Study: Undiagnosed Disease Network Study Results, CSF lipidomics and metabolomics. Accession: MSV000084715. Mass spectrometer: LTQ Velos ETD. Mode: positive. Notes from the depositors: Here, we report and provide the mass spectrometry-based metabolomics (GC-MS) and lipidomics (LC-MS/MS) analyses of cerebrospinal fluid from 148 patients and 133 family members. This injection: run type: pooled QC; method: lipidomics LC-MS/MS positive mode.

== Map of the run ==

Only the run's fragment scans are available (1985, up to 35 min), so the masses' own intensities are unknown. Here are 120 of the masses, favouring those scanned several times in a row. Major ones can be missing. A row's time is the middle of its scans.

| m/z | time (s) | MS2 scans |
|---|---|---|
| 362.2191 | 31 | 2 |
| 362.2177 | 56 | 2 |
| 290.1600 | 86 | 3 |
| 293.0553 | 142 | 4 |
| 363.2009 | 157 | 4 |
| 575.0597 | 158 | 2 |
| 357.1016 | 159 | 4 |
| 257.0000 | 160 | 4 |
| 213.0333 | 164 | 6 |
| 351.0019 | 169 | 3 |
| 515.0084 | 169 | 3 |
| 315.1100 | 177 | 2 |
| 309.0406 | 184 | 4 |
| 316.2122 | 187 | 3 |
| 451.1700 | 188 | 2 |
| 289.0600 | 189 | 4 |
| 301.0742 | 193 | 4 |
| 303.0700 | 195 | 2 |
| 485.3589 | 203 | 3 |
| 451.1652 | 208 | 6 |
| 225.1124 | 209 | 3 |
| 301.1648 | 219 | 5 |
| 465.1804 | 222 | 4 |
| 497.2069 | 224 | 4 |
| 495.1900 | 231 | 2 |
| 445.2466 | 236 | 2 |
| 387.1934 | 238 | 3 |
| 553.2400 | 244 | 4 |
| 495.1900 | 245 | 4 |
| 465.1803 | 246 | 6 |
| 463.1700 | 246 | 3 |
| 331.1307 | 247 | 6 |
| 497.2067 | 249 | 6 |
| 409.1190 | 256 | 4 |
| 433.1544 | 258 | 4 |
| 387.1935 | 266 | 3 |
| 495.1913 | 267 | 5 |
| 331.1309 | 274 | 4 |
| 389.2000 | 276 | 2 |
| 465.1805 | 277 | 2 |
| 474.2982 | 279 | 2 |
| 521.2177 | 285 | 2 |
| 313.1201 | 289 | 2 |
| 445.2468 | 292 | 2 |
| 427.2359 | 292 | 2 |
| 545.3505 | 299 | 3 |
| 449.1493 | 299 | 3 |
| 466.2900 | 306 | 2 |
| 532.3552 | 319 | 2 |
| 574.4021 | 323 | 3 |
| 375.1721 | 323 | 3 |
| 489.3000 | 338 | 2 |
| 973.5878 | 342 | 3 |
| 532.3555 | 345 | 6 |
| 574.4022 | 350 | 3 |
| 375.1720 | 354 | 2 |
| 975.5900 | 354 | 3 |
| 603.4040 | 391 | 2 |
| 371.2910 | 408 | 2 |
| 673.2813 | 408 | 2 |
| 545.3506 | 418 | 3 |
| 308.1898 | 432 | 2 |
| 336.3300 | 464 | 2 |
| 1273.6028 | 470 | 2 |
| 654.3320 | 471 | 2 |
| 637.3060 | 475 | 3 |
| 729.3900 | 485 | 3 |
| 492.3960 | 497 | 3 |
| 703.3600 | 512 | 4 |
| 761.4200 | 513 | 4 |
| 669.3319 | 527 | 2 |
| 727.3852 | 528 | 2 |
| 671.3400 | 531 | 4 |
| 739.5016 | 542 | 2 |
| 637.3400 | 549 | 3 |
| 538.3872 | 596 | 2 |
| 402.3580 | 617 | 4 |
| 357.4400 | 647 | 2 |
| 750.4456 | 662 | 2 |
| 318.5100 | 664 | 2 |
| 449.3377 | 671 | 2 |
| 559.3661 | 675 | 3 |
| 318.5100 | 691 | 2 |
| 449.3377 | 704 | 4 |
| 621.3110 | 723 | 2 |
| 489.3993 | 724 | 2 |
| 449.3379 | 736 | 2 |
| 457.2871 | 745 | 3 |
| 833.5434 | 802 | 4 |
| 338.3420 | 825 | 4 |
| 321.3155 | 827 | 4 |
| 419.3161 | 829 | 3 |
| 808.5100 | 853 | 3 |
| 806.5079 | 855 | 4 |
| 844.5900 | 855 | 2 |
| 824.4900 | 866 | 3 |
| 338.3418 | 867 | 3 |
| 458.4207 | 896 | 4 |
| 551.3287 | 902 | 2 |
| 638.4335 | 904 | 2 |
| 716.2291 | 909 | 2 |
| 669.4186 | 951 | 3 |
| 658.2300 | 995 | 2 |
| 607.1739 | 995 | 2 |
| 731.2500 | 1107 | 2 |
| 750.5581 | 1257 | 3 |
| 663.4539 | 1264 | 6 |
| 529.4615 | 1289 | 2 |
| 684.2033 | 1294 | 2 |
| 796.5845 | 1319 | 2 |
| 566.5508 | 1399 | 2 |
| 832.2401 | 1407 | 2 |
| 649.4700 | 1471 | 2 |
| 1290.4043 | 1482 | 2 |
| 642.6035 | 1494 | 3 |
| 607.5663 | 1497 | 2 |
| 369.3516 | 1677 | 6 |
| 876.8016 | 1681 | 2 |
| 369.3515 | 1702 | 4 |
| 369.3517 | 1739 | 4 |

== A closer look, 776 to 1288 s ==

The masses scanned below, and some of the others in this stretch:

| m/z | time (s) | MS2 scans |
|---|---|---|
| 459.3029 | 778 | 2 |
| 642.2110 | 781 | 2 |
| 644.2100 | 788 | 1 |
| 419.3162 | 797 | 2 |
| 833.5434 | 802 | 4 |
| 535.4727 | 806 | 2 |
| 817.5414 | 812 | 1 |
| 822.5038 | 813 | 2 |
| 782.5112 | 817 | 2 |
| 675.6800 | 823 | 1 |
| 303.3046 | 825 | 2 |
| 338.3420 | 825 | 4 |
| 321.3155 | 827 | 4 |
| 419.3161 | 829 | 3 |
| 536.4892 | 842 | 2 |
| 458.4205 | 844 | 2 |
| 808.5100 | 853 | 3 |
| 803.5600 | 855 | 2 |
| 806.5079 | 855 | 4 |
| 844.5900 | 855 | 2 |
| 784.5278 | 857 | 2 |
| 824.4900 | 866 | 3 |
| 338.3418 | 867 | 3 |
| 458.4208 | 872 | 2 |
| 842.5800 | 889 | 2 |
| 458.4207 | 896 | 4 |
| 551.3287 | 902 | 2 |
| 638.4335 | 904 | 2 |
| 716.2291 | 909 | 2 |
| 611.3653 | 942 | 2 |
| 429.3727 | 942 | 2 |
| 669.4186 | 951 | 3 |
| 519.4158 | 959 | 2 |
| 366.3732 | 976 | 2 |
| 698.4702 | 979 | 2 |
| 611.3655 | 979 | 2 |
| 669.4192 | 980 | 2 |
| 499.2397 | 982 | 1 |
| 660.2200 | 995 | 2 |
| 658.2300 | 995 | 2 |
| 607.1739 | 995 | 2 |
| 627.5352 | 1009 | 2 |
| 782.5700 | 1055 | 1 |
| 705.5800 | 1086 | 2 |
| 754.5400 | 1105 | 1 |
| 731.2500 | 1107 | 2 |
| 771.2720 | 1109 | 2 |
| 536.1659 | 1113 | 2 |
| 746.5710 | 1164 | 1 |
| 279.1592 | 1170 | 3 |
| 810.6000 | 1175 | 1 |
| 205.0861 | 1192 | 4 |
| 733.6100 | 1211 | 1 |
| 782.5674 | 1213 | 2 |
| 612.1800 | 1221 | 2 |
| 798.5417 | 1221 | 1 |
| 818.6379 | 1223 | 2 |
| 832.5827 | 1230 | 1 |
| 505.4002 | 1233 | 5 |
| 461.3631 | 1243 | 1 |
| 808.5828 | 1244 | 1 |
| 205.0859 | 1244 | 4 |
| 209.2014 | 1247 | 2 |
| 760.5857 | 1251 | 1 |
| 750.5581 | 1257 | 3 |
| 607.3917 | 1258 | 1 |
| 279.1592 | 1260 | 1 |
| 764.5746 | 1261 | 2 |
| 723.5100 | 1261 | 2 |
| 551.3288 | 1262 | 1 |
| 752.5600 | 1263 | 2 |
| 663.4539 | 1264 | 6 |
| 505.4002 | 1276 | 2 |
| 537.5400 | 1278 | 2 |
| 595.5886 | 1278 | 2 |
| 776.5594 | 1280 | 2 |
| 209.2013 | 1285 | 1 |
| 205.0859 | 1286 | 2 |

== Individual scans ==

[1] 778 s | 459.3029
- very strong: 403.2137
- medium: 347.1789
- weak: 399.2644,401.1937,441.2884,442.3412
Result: Ion formula probably C28H44O3P+. A better scan would help confirm this. Much of the strong signal is not assigned to this ion.

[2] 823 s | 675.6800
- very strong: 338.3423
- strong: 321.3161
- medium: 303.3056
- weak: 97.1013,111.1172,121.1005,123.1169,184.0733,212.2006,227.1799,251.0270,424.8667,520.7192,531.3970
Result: The ion is C44H87N2O2+.
Peaks: 97.1013 = C7H13+ | 111.1172 = C8H15+ | 121.1005 = C9H13+ | 123.1169 = C9H15+ | 212.2006 = C13H26NO+ | 303.3056 = C22H39+ | 321.3161 = C22H41O+ | 338.3423 = C22H44NO+

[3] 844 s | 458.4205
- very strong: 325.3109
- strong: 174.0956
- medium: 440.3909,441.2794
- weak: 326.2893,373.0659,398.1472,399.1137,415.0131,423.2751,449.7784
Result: The ion is C27H56NO4+. Class: Fatty Acyls. A better scan would help confirm this.
Peaks: 325.3109 = C21H41O2+

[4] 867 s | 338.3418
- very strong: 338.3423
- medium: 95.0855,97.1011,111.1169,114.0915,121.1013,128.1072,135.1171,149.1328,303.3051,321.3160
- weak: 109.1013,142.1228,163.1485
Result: Ion C22H44NO+, likely [M+H]+ of C22H43NO; structure open. Class: Fatty Acyls.
Peaks: 95.0855 = C7H11+ | 97.1011 = C7H13+ | 109.1013 = C8H13+ | 111.1169 = C8H15+ | 114.0915 = C6H12NO+ | 121.1013 = C9H13+ | 128.1072 = C7H14NO+ | 135.1171 = C10H15+ | 142.1228 = C8H16NO+ | 149.1328 = C11H17+ | 163.1485 = C12H19+ | 303.3051 = C22H39+ (loss of H2O + NH3) | 321.3160 = C22H41O+ (loss of NH3) | 338.3423 = precursor

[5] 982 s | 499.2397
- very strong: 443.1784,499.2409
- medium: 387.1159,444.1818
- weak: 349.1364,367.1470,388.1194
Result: Ion formula probably C32H36O3P+.
Peaks: 367.1470 = C22H24O3P+ | 387.1159 = C24H20O3P+ | 443.1784 = C28H28O3P+ (loss of C4H8) | 499.2409 = precursor

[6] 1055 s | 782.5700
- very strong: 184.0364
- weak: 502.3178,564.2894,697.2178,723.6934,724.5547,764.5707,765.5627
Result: The ion is C44H81NO8P+. Class: Glycerophospholipids.
Peaks: 184.0364 = C4H11NO5P+

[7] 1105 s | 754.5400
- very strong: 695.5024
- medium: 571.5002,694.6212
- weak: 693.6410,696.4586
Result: Candidate ion formulas, none certain: C42H77NO8P+, score 0.24. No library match.

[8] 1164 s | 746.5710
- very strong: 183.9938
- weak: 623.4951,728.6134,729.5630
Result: Ion formula probably C41H81NO8P+. A better scan would help confirm this.

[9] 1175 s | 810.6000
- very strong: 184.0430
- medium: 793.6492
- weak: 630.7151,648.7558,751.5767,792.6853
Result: The ion is C46H85NO8P+. Class: Glycerophospholipids. A better scan would help confirm this.

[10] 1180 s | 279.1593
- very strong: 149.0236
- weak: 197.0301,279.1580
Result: Tentatively Dibutyl phthalate, CCCCOC(=O)c1ccccc1C(=O)OCCCC or a related isomer (C16H22O4, [M+H]+). Class: Benzene and substituted derivatives.
Peaks: 149.0236 = C8H5O3+ | 279.1580 = precursor

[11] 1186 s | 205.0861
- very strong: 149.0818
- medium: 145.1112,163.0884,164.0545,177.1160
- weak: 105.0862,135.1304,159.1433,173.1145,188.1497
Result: Ion formula probably C12H13O3+. A better scan would help confirm this. Much of the strong signal is not assigned to this ion.

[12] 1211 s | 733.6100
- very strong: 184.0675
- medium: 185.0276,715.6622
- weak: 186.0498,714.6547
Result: Ion formula probably C42H86O7P+. A better scan would help confirm this. Much of the strong signal is not assigned to this ion.

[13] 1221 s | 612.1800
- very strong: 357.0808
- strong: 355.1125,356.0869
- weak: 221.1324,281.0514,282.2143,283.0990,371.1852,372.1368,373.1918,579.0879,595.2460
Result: Likely siloxane background ion. A better scan would help confirm this.

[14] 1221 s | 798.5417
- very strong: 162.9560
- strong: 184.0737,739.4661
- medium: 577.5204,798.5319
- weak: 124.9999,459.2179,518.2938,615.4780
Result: Ion C42H82KNO8P+, likely [M+K]+ of C42H82NO8P; structure open. Class: Glycerophospholipids.
Peaks: 162.9560 = C2H5KO4P+ | 577.5204 = C37H69O4+ | 739.4661 = C39H73KO8P+ (loss of C3H9N)

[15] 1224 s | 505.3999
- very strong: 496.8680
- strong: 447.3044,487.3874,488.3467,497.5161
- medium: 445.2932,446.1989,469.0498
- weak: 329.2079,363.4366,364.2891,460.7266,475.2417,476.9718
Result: Ion formula probably C30H53N2O4+. A better scan would help confirm this.

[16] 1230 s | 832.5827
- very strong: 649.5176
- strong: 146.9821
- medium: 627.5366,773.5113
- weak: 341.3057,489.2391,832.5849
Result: A weak lead: PC 38:4, C46H84NO8P, [M+Na]+.
Peaks: 146.9821 = C2H5NaO4P+ | 341.3057 = C21H41O3+ | 489.2391 = C25H39NaO6P+ | 627.5366 = C41H71O4+ | 773.5113 = C43H75NaO8P+ (loss of C3H9N) | 832.5849 = precursor

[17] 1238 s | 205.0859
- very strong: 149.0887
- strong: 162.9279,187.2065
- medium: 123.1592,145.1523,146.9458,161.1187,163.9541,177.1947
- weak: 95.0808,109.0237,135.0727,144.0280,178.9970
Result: The ion is C12H13O3+. A better scan would help confirm this. Much of the strong signal is not assigned to this ion.

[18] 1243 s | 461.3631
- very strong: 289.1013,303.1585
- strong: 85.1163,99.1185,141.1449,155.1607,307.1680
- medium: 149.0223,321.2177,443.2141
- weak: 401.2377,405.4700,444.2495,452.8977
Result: The ion is C29H49O4+. A better scan would help confirm this. Much of the strong signal is not assigned to this ion.

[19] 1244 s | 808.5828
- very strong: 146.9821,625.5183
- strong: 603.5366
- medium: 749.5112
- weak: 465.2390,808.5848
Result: Ion formula probably C44H84NNaO8P+. Class: Glycerophospholipids.
Peaks: 146.9821 = C2H5NaO4P+ | 465.2390 = C23H39NaO6P+ | 603.5366 = C39H71O4+ | 749.5112 = C41H75NaO8P+ (loss of C3H9N) | 808.5848 = precursor

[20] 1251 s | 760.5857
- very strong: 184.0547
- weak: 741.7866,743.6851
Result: Ion formula probably C42H83NO8P+. A better scan would help confirm this. Much of the strong signal is not assigned to this ion.

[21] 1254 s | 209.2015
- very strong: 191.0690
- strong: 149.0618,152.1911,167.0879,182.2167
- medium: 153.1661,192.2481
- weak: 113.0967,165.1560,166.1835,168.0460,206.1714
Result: The ion is C13H25N2+. A better scan would help confirm this.

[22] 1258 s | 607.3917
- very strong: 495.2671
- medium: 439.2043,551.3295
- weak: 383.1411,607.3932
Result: Ion C38H56O4P+, likely [M+H]+ of C38H55O4P; structure open. Class: Organic phosphoric acids and derivatives.
Peaks: 439.2043 = C26H32O4P+ | 495.2671 = C30H40O4P+ | 551.3295 = C34H48O4P+ (loss of C4H8) | 607.3932 = precursor
Candidates for C38H55O4P [M+H]+, with the chance of each: CC(C)(C)c1ccc(OP(=O)(Oc2ccc(C(C)(C)C)cc2C(C)(C)C)Oc2ccc(C(C)(C)C)cc2C(C)(C)C)cc1 (in silico) (0.16) | (2-tert-butylphenyl) bis(2,4-ditert-butylphenyl) phosphate, CC(C)(C)c1ccc(OP(=O)(Oc2ccccc2C(C)(C)C)Oc2ccc(C(C)(C)C)cc2C(C)(C)C)c(C(C)(C)C)c1 (0.04) | other (0.80)

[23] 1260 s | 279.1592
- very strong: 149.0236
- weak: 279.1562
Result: Ion C16H23O4+, likely [M+H]+ of C16H22O4; structure open. Class: Benzene and substituted derivatives.
Peaks: 149.0236 = C8H5O3+ | 279.1562 = precursor
Candidates for C16H22O4 [M+H]+, with the chance of each: Dibutyl phthalate, CCCCOC(=O)c1ccccc1C(=O)OCCCC (0.30) | Diisobutyl phthalate, CC(C)COC(=O)c1ccccc1C(=O)OCC(C)C (0.07) | Octyl hydrogen phthalate, CCCCCCCCOC(=O)c1ccccc1C(=O)O (0.07) | other (0.56)

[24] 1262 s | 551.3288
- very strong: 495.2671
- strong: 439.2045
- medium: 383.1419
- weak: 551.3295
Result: Ion C34H48O4P+, likely [M+H]+ of C34H47O4P; structure open.
Peaks: 383.1419 = C22H24O4P+ | 439.2045 = C26H32O4P+ | 495.2671 = C30H40O4P+ (loss of C4H8) | 551.3295 = precursor
Candidates for C34H47O4P [M+H]+, with the chance of each: bis(2,4-ditert-butylphenyl) phenyl phosphate, CC(C)(C)c1ccc(OP(=O)(Oc2ccccc2)Oc2ccc(C(C)(C)C)cc2C(C)(C)C)c(C(C)(C)C)c1 (0.28) | CC(C)(C)c1ccc(OP(=O)(Oc2ccc(C(C)(C)C)cc2)Oc2ccc(C(C)(C)C)cc2C(C)(C)C)cc1 (in silico) (0.03) | other (0.69)

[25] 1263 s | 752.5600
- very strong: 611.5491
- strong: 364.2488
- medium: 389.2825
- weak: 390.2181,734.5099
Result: Ion formula probably C43H79NO7P+.

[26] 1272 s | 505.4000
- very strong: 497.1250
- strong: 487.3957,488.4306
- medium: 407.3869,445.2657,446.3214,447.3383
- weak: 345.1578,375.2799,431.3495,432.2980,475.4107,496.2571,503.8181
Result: Ion formula probably C30H53N2O4+. A better scan would help confirm this.

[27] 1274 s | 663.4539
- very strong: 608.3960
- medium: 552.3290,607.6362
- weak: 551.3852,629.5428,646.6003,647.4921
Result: The ion is C42H64O4P+. A better scan would help confirm this.

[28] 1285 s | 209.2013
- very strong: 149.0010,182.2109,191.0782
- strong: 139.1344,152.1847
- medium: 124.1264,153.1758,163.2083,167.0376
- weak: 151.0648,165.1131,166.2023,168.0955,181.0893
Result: The ion is C13H25N2+. A better scan would help confirm this.

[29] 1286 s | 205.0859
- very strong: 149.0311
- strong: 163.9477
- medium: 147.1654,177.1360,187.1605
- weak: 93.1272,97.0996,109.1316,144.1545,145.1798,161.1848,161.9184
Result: Ion formula probably C12H13O3+. A better scan would help confirm this. Much of the strong signal is not assigned to this ion.

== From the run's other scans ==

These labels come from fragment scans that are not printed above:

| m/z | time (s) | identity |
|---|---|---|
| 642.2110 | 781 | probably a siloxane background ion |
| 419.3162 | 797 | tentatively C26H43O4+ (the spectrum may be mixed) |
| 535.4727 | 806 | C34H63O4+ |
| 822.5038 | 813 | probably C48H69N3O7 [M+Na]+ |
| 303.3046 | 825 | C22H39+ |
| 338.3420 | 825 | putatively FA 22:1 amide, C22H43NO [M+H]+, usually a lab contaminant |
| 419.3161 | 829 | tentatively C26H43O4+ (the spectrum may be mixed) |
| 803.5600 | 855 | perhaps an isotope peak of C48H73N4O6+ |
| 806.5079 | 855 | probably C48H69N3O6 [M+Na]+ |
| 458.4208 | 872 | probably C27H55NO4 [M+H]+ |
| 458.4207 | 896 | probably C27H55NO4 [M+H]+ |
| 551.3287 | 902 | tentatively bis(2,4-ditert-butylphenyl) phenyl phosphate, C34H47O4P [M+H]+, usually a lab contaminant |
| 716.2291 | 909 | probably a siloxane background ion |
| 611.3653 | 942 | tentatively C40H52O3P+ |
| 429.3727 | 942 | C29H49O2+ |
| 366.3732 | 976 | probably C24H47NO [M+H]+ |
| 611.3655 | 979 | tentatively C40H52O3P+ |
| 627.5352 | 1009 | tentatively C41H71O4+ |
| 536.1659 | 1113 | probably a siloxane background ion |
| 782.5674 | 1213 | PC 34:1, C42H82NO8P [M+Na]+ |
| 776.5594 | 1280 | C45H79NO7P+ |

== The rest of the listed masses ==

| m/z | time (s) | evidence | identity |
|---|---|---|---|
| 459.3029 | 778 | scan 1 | tentatively C28H44O3P+ (the spectrum may be mixed) |
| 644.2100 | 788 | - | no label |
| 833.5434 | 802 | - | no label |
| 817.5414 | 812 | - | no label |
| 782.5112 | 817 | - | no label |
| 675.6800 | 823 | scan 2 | C44H87N2O2+ |
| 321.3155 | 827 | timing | probably [M+H-NH3]+ of the molecule that gives 338.3420 (putatively FA 22:1 amide), usually a lab contaminant |
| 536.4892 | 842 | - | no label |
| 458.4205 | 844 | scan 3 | probably C27H56NO4+ |
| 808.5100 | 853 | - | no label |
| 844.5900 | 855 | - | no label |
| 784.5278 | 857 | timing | probably [M+H]+ of the molecule that gives 806.5079 (C48H69N3O6) |
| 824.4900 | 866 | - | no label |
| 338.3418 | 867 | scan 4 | probably C22H43NO [M+H]+ |
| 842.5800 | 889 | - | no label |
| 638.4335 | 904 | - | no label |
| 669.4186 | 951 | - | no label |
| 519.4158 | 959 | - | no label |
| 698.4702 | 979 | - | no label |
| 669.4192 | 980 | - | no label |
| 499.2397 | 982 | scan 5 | tentatively C32H36O3P+ |
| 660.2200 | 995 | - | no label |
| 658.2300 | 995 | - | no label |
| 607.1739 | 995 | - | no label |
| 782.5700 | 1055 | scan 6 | C44H81NO8P+ |
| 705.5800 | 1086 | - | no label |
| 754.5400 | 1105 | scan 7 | no label |
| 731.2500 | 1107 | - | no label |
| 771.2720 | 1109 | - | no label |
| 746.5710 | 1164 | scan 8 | tentatively C41H81NO8P+ |
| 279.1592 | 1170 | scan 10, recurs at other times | tentatively Dibutyl phthalate or an isomer, C16H22O4 [M+H]+, usually a lab contaminant (perhaps background, or a peak's tail) |
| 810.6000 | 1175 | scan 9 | probably C46H85NO8P+ |
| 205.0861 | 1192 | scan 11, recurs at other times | tentatively C12H13O3+ (the spectrum may be mixed) (perhaps background, or a peak's tail) |
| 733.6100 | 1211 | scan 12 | tentatively C42H86O7P+ (the spectrum may be mixed) |
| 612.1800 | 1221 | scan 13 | probably a siloxane background ion |
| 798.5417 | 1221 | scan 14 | probably C42H82NO8P [M+K]+ |
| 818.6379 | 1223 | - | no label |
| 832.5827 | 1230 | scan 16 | tentatively PC 38:4, C46H84NO8P [M+Na]+ |
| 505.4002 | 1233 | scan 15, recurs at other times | tentatively C30H53N2O4+ (perhaps background, or a peak's tail) |
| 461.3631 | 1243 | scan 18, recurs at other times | probably C29H49O4+ (the spectrum may be mixed) (perhaps background, or a peak's tail) |
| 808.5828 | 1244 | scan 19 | tentatively C44H84NNaO8P+ |
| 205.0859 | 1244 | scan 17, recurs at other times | probably C12H13O3+ (the spectrum may be mixed) (perhaps background, or a peak's tail) |
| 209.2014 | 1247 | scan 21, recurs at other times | probably C13H25N2+ (perhaps background, or a peak's tail) |
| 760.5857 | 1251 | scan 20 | tentatively C42H83NO8P+ (the spectrum may be mixed) |
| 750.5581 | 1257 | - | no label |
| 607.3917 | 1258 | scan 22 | probably C38H55O4P [M+H]+ |
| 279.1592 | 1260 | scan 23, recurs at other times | probably C16H22O4 [M+H]+ (perhaps background, or a peak's tail) |
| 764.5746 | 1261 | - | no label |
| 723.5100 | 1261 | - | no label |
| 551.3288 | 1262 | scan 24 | probably C34H47O4P [M+H]+ |
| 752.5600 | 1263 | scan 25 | tentatively C43H79NO7P+ |
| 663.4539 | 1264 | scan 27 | probably C42H64O4P+ |
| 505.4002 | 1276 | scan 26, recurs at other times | tentatively C30H53N2O4+ (perhaps background, or a peak's tail) |
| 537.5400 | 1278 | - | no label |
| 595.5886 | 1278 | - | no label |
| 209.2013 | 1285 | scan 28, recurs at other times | probably C13H25N2+ (perhaps background, or a peak's tail) |
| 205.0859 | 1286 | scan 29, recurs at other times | tentatively C12H13O3+ (the spectrum may be mixed) (perhaps background, or a peak's tail) |

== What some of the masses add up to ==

- At 825 s, 2 masses probably come from one molecule, putatively FA 22:1 amide (C22H43NO), usually a lab contaminant: 338.3420 [M+H]+ and 321.3155 [M+H-NH3]+.
- At 855 s, 2 masses probably come from one molecule, C48H69N3O6: 806.5079 [M+Na]+ and 784.5278 [M+H]+.